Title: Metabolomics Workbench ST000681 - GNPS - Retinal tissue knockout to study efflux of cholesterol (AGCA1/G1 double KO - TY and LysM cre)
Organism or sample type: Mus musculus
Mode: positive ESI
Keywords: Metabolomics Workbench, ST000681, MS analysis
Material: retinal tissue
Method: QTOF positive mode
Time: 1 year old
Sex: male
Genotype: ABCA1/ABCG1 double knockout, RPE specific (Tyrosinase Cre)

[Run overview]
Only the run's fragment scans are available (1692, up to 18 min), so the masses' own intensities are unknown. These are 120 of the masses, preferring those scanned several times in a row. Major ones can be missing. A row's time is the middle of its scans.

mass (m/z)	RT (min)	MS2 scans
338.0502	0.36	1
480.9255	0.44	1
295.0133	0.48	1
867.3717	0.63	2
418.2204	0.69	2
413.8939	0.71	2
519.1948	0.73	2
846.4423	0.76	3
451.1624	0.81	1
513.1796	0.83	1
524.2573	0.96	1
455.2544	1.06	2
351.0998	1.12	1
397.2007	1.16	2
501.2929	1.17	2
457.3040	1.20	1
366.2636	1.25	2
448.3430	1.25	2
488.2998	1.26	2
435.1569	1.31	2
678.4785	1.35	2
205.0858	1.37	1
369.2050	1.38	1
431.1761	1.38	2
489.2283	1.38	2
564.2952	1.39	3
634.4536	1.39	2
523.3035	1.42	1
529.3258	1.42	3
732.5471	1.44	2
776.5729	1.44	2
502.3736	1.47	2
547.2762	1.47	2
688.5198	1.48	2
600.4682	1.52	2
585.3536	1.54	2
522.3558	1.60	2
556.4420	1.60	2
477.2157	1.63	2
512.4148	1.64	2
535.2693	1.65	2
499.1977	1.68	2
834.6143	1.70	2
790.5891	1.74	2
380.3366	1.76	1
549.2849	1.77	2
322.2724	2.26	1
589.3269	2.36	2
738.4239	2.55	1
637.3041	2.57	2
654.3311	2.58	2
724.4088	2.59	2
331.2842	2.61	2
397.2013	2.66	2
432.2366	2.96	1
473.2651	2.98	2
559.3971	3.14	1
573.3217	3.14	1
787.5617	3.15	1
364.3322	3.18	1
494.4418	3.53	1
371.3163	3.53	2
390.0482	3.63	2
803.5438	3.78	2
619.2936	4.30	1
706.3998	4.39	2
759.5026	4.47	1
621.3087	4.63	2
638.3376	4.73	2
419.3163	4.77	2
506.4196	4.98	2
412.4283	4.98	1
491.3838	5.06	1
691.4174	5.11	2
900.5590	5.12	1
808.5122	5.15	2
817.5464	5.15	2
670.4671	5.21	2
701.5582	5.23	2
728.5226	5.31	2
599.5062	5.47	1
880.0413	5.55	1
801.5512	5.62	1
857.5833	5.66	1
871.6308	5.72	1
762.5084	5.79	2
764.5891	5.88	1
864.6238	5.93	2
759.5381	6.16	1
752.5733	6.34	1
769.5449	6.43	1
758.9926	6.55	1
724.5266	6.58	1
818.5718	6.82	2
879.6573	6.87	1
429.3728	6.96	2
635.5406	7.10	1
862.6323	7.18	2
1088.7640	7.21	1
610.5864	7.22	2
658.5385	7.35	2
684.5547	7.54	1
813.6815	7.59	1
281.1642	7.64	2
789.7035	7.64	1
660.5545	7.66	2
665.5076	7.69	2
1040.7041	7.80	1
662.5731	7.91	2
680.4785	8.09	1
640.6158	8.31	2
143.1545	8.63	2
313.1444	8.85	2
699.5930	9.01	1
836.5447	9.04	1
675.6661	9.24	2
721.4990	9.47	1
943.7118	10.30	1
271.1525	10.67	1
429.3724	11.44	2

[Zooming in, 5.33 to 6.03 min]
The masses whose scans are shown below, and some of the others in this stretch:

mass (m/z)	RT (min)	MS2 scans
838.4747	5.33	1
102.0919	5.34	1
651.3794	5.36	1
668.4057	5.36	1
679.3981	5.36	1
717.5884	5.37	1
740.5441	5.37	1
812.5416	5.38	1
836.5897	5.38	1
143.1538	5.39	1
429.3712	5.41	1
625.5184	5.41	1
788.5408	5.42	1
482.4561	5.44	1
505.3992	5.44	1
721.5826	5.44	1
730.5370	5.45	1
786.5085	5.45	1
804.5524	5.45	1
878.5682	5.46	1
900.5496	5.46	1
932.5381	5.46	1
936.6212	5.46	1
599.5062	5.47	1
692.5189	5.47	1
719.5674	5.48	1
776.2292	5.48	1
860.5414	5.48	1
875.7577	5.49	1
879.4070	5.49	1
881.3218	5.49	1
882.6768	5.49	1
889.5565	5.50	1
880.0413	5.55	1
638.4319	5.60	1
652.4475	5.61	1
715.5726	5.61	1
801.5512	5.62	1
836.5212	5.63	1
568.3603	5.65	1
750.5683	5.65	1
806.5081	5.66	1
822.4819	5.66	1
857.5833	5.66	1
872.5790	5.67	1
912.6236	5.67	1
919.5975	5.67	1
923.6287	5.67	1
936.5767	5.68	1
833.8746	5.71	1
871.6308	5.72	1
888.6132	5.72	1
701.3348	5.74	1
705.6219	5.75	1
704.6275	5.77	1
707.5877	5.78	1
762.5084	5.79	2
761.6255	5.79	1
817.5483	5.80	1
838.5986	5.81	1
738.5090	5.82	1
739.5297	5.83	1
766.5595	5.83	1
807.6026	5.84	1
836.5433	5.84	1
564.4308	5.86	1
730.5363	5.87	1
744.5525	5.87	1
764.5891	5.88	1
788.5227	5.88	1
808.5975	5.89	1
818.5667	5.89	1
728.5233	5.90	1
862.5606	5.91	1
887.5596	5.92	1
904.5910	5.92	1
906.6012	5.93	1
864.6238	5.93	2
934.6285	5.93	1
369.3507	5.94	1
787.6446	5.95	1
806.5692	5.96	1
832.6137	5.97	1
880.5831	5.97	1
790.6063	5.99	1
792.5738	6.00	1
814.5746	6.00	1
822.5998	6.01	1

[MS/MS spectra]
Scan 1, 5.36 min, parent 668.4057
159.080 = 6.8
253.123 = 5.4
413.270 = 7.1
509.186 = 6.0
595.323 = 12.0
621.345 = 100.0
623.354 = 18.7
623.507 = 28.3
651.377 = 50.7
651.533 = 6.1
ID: Precursor loses NH3 to 651.377. Ranked ion formulas (unconfirmed): C41H54N3O5+ 0.28. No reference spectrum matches.

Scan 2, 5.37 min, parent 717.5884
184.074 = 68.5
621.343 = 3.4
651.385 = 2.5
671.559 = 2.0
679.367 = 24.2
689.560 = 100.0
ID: Lipid: SM 35:1;O2 (C40H81N2O6P, [M+H]+).
Fragment ions:
689.560 C38H78N2O6P+ (loss of C2H4)
184.074 C5H15NO4P+

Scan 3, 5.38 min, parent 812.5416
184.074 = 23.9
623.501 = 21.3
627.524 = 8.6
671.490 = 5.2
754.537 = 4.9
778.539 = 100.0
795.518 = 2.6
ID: Tentative composition C44H79NO10P+.

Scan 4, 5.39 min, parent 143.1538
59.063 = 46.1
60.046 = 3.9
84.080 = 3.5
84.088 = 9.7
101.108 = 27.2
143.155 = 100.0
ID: Ion C8H19N2+, likely [M+H]+ of C8H18N2; structure open.

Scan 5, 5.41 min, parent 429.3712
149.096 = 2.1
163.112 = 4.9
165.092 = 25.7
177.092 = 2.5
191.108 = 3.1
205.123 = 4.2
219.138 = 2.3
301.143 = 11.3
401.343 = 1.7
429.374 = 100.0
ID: Composition C29H49O2+; not identified further. Likely class: Prenol lipids.
Chance of each structure for C29H48O2 [M+H]+:
Cc1c(C)c2c(c(C)c1O)CCC(C)(C=CCC(C)CCCC(C)CCCC(C)C)O2: 0.26
something else: 0.74
Fragment ions:
429.374 precursor
401.343 C27H45O2+ (loss of C2H4)
219.138 C14H19O2+
205.123 C13H17O2+
191.108 C12H15O2+
177.092 C11H13O2+
165.092 C10H13O2+
163.112 C11H15O+
149.096 C10H13O+

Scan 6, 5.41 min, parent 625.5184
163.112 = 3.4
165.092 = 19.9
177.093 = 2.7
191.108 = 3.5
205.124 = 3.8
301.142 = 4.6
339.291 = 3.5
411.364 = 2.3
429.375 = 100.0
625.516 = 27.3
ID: Ranked ion formulas (unconfirmed): C41H69O4+ 0.46. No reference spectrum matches.

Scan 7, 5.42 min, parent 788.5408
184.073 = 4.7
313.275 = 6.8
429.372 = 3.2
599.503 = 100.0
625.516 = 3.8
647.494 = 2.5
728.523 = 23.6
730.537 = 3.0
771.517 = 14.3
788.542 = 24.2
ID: Composition C42H79NO10P+; not identified further. Likely class: Glycerophospholipids.
Fragment ions:
788.542 precursor
771.517 C42H76O10P+ (loss of NH3)
728.523 C40H75NO8P+ (loss of C2H4O2)
599.503 C39H67O4+
313.275 C19H37O3+
184.073 C5H15NO4P+

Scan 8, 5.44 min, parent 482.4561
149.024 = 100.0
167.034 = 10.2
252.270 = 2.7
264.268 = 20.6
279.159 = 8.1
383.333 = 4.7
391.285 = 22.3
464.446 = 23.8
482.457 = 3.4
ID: Composition C30H60NO3+; not identified further.

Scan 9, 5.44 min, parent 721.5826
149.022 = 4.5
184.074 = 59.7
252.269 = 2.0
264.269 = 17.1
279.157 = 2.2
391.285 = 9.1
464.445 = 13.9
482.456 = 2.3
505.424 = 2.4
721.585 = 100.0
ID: A weak lead: SM 34:0;O3, C39H81N2O7P, [M+H]+.
Fragment ions:
721.585 precursor
464.445 C30H58NO2+
264.269 C18H34N+
184.074 C5H15NO4P+
149.022 C8H5O3+

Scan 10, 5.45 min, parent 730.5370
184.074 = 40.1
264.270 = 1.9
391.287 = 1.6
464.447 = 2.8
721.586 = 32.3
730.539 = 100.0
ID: Level 3: PC 32:2 | C40H76NO8P | [M+H]+.
Fragment ions:
730.539 precursor
464.447 C30H58NO2+
264.270 C18H34N+
184.074 C5H15NO4P+

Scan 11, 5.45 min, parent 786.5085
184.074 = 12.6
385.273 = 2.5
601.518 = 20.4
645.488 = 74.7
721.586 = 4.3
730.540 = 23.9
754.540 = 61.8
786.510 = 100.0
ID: The ion is best explained as C45H73NO8P+.
Fragment ions:
786.510 precursor
601.518 C39H69O4+
184.074 C5H15NO4P+

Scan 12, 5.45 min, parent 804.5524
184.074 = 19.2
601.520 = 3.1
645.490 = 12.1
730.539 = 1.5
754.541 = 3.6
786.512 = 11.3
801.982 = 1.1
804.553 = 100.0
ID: Fragments are those of a phosphatidylcholine. Mass fits PC 38:7, C46H78NO8P, as [M+H]+.
Fragment ions:
804.553 precursor
754.541 C42H77NO8P+ (loss of C4H2)
601.520 C39H69O4+
184.074 C5H15NO4P+

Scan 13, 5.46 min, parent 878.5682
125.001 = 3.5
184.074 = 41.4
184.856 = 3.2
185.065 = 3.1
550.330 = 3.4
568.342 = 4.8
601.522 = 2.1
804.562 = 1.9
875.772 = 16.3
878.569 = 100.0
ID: Lipid: PC 44:12 (C52H80NO8P, [M+H]+).
Fragment ions:
878.569 precursor
601.522 C39H69O4+
550.330 C30H49NO6P+
184.074 C5H15NO4P+
125.001 C2H6O4P+

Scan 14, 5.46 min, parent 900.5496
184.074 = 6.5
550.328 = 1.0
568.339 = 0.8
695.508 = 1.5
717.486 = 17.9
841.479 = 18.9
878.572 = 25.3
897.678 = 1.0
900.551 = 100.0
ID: Appears at about the same time as scan 13, and together they fit one molecule, C52H80NO8P, as [M+H]+ there and [M+Na]+ here. That would make the ion C52H80NNaO8P+.
Fragment ions:
900.551 precursor
841.479 C49H71NaO8P+ (loss of C3H9N)

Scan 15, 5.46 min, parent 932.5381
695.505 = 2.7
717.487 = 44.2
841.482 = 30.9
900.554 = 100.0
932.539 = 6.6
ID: Tentative composition C52H80NNaO10P+. Another ion of the same compound would help confirm this.

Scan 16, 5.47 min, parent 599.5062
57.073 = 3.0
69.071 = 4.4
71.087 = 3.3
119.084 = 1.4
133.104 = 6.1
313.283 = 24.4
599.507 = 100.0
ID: Small ions: 71.087 C5H11+, 69.071 C5H9+. No formula scored well. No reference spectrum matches.

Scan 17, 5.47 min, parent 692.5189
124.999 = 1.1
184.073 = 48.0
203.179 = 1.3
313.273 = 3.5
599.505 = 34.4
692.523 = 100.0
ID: Level 3: PC 29:0 | C37H74NO8P | [M+H]+.
Fragment ions:
692.523 precursor
313.273 C19H37O3+
184.073 C5H15NO4P+

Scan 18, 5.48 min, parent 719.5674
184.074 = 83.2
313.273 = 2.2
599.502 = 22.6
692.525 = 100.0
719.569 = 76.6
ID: Tentative composition C39H80N2O7P+. This scan alone may not settle the call.

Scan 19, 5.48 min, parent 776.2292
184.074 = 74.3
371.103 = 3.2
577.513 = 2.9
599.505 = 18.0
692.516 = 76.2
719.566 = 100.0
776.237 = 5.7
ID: Likely siloxane background ion. This scan alone may not settle the call.

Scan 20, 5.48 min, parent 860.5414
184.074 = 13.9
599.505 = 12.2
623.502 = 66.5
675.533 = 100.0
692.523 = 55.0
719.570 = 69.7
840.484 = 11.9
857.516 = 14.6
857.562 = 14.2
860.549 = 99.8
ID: [M+H]+ of PS 42:8, C48H78NO10P (rule-based lipid annotation).
Fragment ions:
860.549 precursor
599.505 C39H67O4+

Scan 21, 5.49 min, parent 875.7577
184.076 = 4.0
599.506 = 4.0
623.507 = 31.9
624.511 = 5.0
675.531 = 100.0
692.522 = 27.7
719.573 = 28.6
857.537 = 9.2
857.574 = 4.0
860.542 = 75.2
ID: A weak lead: PC O-42:1, C50H100NO7P, [M+NH4]+.
Fragment ions:
719.573 C39H80N2O7P+
675.531 C38H76O7P+
623.507 C34H72O7P+
184.076 C12H10NO+

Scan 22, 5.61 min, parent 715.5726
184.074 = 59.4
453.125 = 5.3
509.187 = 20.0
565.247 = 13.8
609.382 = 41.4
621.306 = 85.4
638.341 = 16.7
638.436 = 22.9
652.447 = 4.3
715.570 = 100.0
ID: SM 35:2;O2, C40H79N2O6P, [M+H]+; sphingomyelin by its class-specific fragments.
Fragment ions:
715.570 precursor
184.074 C5H15NO4P+

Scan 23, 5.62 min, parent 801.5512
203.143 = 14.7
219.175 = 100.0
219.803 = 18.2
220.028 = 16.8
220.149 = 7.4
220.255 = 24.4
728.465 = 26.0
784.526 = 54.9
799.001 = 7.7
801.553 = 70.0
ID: [M+NH4]+ of C48H69N3O6; best candidate, uncertain: Irganox 3114, CC(C)(C)c1cc(Cn2c(=O)n(Cc3cc(C(C)(C)C)c(O)c(C(C)(C)C)c3)c(=O)n(Cc3cc(C(C)(C)C)c(O)c(C(C)(C)C)c3)c2=O)cc(C(C)(C)C)c1O. Likely class: Benzene and substituted derivatives.
Chance of each structure for C48H69N3O6 [M+NH4]+:
Irganox 3114, CC(C)(C)c1cc(Cn2c(=O)n(Cc3cc(C(C)(C)C)c(O)c(C(C)(C)C)c3)c(=O)n(Cc3cc(C(C)(C)C)c(O)c(C(C)(C)C)c3)c2=O)cc(C(C)(C)C)c1O: 0.65
something else: 0.35
Fragment ions:
801.553 precursor
784.526 C48H70N3O6+ (loss of NH3)
728.465 C44H62N3O6+ (loss of C4H11N)
219.175 C15H23O+
203.143 C14H19O+

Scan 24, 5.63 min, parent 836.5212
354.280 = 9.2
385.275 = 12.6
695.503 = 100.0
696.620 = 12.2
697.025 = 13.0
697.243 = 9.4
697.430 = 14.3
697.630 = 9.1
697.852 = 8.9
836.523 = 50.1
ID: PE 44:12, C49H74NO8P, [M+H]+; phosphatidylethanolamine by its class-specific fragments.
Fragment ions:
836.523 precursor
697.430 C41H62O7P+

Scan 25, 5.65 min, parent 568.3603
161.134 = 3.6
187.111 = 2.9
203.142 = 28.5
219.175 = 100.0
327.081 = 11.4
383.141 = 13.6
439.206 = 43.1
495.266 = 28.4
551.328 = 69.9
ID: Tentative composition C34H51NO4P+. This scan alone may not settle the call.
Chance of each structure for C34H47O4P [M+NH4]+:
bis(2,4-ditert-butylphenyl) phenyl phosphate, CC(C)(C)c1ccc(OP(=O)(Oc2ccccc2)Oc2ccc(C(C)(C)C)cc2C(C)(C)C)c(C(C)(C)C)c1: 0.14
CC(C)(C)c1ccc(OP(=O)(Oc2ccc(C(C)(C)C)cc2)Oc2ccc(C(C)(C)C)cc2C(C)(C)C)cc1 (in silico): 0.07
something else: 0.79
Fragment ions:
551.328 C34H48O4P+ (loss of NH3)
495.266 C30H40O4P+ (loss of C4H11N)
439.206 C26H32O4P+
383.141 C22H24O4P+
327.081 C18H16O4P+
219.175 C15H23O+
203.142 C14H19O+

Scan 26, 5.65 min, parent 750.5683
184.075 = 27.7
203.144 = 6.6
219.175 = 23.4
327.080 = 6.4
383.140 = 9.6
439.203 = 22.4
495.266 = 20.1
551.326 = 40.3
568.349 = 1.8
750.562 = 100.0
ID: Ranked ion formulas (unconfirmed): C47H76NO6+ 0.12. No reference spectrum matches.

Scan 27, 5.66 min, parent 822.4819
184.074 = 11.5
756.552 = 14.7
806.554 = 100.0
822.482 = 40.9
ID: Appears at about the same time as scan 23, and the two masses fit one molecule, C48H69N3O6, as [M+NH4]+ there and [M+K]+ here. The ion is then C48H69KN3O6+.

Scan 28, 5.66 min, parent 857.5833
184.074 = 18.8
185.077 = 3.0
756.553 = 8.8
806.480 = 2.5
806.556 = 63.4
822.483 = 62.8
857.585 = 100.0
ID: Tentative composition C49H82N2O8P+. This scan alone may not settle the call.

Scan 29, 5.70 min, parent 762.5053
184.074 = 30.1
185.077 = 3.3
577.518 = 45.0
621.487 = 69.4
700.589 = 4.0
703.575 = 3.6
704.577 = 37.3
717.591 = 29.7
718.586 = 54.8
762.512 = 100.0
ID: Tentative composition C43H73NO8P+.

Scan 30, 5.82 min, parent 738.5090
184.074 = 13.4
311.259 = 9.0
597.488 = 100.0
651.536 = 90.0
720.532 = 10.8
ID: Composition C41H73NO8P+; not identified further.

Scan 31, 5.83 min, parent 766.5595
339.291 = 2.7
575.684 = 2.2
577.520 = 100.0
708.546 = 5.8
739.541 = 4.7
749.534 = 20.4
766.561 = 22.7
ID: Lipid: PG 34:1 (C40H77O10P, [M+NH4]+).
Fragment ions:
766.561 precursor
749.534 C40H78O10P+ (loss of NH3)
577.520 C37H69O4+

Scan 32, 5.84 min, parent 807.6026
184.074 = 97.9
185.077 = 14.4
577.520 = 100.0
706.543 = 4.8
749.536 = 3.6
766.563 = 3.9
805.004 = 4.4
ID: A weak lead: SM 41:6;O3, C46H83N2O7P, [M+H]+.
Fragment ions:
184.074 C5H15NO4P+

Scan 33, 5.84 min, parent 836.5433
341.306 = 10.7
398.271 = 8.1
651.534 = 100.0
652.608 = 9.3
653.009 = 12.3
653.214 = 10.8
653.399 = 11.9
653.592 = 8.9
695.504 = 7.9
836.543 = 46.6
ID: [M+H]+ of PS 40:6, C46H78NO10P (rule-based lipid annotation). Only the total of carbons and double bonds is known.
Fragment ions:
836.543 precursor
695.504 C40H72O7P+
653.592 C44H77O3+
652.608 C44H78NO2+
341.306 C21H41O3+

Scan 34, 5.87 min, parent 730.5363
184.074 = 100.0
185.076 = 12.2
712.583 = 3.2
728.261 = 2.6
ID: Level 3: PC 32:2 | C40H76NO8P | [M+H]+.
Fragment ions:
184.074 C5H15NO4P+

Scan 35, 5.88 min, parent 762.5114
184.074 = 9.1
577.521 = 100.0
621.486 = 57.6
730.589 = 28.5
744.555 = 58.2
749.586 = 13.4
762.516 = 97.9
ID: Tentative composition C43H73NO8P+. This scan alone may not settle the call.

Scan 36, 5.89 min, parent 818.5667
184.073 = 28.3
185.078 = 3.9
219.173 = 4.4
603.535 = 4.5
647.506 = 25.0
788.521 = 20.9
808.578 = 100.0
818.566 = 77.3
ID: Tentative composition C47H81NO8P+.

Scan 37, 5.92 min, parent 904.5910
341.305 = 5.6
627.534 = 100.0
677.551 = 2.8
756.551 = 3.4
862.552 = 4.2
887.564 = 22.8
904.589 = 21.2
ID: [M+NH4]+ of PI 38:4, C47H83O13P (rule-based lipid annotation). Sum composition; the individual chains are not resolved.
Fragment ions:
904.589 precursor
887.564 C47H84O13P+ (loss of NH3)
862.552 C44H81NO13P+ (loss of C3H6)
627.534 C41H71O4+
341.305 C21H41O3+

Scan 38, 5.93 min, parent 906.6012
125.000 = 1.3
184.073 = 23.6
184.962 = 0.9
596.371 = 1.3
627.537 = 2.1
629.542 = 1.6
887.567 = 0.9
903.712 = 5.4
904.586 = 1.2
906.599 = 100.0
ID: [M+H]+ of PC 46:12, C54H84NO8P (rule-based lipid annotation).
Fragment ions:
906.599 precursor
627.537 C41H71O4+
184.073 C5H15NO4P+
125.000 C2H6O4P+

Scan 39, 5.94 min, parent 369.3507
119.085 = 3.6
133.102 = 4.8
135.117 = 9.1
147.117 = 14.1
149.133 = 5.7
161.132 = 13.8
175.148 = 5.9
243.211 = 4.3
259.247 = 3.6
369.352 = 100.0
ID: Composition C27H45+; not identified further. Likely class: Steroids and steroid derivatives.
Fragment ions:
369.352 precursor
243.211 C18H27+
175.148 C13H19+
161.132 C12H17+
149.133 C11H17+
147.117 C11H15+
135.117 C10H15+
133.102 C10H13+
119.085 C9H11+

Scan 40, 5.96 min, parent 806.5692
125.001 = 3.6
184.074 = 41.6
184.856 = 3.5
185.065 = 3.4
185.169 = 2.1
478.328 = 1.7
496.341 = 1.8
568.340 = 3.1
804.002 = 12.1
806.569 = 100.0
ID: phosphatidylcholine; PC 38:6; C46H80NO8P; [M+H]+.
Fragment ions:
806.569 precursor
568.340 C30H51NO7P+
184.074 C5H15NO4P+
125.001 C2H6O4P+

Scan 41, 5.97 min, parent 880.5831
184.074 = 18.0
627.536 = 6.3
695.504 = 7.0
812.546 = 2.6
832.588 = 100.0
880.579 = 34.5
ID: Tentative composition C45H87NO13P+. This scan alone may not settle the call.

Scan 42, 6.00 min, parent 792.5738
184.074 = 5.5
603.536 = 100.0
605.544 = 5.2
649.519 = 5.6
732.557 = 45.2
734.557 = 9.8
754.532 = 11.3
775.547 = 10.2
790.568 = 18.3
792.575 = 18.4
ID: Composition C42H83NO10P+; not identified further. Likely class: Glycerophospholipids.
Fragment ions:
775.547 C42H80O10P+ (loss of NH3)
732.557 C40H79NO8P+ (loss of C2H4O2)
649.519 C36H74O7P+
603.536 C39H71O4+
184.074 C5H15NO4P+

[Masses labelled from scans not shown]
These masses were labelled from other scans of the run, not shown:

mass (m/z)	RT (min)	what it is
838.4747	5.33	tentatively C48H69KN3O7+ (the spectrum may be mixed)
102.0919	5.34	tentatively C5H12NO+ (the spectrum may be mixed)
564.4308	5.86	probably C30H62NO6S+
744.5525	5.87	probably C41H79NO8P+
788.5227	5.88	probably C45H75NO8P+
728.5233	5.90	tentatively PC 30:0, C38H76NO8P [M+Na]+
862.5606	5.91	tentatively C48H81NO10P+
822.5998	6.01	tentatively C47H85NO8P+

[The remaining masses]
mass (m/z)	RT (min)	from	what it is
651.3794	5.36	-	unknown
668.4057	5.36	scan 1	unknown
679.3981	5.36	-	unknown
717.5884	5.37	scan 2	SM 35:1;O2, C40H81N2O6P [M+H]+
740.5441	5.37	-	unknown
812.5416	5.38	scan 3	tentatively C44H79NO10P+
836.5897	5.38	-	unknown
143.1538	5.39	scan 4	probably C8H18N2 [M+H]+
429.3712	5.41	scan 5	C29H49O2+
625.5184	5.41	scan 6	unknown
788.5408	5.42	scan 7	C42H79NO10P+
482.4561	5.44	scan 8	probably C30H60NO3+
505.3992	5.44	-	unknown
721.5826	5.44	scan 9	tentatively SM 34:0;O3, C39H81N2O7P [M+H]+
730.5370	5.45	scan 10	PC 32:2, C40H76NO8P [M+H]+
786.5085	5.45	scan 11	C45H73NO8P+
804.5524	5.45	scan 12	PC 38:7, C46H78NO8P [M+H]+
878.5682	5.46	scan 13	PC 44:12, C52H80NO8P [M+H]+
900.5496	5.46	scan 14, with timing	probably [M+Na]+ of the molecule that gives 878.5682 (PC 44:12)
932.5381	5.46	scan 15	tentatively C52H80NNaO10P+
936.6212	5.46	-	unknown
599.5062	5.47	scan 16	unknown
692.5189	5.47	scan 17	PC 29:0, C37H74NO8P [M+H]+
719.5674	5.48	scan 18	tentatively C39H80N2O7P+
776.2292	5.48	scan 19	probably a siloxane background ion
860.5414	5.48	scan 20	PS 42:8, C48H78NO10P [M+H]+
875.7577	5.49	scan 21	tentatively PC O-42:1, C50H100NO7P [M+NH4]+
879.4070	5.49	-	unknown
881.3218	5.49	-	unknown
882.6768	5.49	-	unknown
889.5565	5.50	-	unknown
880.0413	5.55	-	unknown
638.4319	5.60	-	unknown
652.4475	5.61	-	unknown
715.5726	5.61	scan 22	SM 35:2;O2, C40H79N2O6P [M+H]+
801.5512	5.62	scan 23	tentatively Irganox 3114, C48H69N3O6 [M+NH4]+, usually a lab contaminant
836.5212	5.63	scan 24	PE 44:12, C49H74NO8P [M+H]+
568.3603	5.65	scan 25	tentatively C34H51NO4P+
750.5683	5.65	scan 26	unknown
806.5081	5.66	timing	probably [M+Na]+ of the molecule that gives 801.5512 (tentatively Irganox 3114), usually a lab contaminant
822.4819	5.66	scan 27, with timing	probably [M+K]+ of the molecule that gives 801.5512 (tentatively Irganox 3114), usually a lab contaminant
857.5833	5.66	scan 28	tentatively C49H82N2O8P+
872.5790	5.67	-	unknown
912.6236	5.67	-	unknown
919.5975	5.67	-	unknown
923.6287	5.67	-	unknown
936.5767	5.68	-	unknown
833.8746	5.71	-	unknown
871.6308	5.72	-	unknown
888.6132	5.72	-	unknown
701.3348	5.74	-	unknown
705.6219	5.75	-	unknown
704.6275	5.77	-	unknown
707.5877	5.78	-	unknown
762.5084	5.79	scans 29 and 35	tentatively C43H73NO8P+
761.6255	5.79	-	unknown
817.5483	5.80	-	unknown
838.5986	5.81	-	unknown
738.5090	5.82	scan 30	probably C41H73NO8P+
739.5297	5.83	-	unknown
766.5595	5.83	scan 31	PG 34:1 or its isomer BMP, C40H77O10P [M+NH4]+
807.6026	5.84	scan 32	tentatively SM 41:6;O3, C46H83N2O7P [M+H]+
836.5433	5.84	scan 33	PS 40:6, C46H78NO10P [M+H]+
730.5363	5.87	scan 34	PC 32:2, C40H76NO8P [M+H]+
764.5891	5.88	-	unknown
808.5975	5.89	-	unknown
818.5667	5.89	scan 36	tentatively C47H81NO8P+
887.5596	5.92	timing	probably [M+H]+ of the molecule that gives 904.5910 (PI 38:4)
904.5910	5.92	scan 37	PI 38:4, C47H83O13P [M+NH4]+
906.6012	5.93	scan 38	PC 46:12, C54H84NO8P [M+H]+
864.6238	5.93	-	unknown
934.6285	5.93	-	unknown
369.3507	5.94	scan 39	C27H45+
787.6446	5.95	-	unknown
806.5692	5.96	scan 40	PC 38:6, C46H80NO8P [M+H]+
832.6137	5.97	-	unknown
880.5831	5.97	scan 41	tentatively C45H87NO13P+
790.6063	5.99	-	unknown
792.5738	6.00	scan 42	C42H83NO10P+
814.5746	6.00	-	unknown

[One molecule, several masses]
- At 5.46 min, 2 masses probably come from one molecule, PC 44:12 (C52H80NO8P): 878.5682 [M+H]+ and 900.5496 [M+Na]+.
- At 5.62 min, 3 masses probably come from one molecule, tentatively Irganox 3114 (C48H69N3O6), usually a lab contaminant: 801.5512 [M+NH4]+, 806.5081 [M+Na]+ and 822.4819 [M+K]+.
- At 5.92 min, 2 masses probably come from one molecule, PI 38:4 (C47H83O13P): 904.5910 [M+NH4]+ and 887.5596 [M+H]+.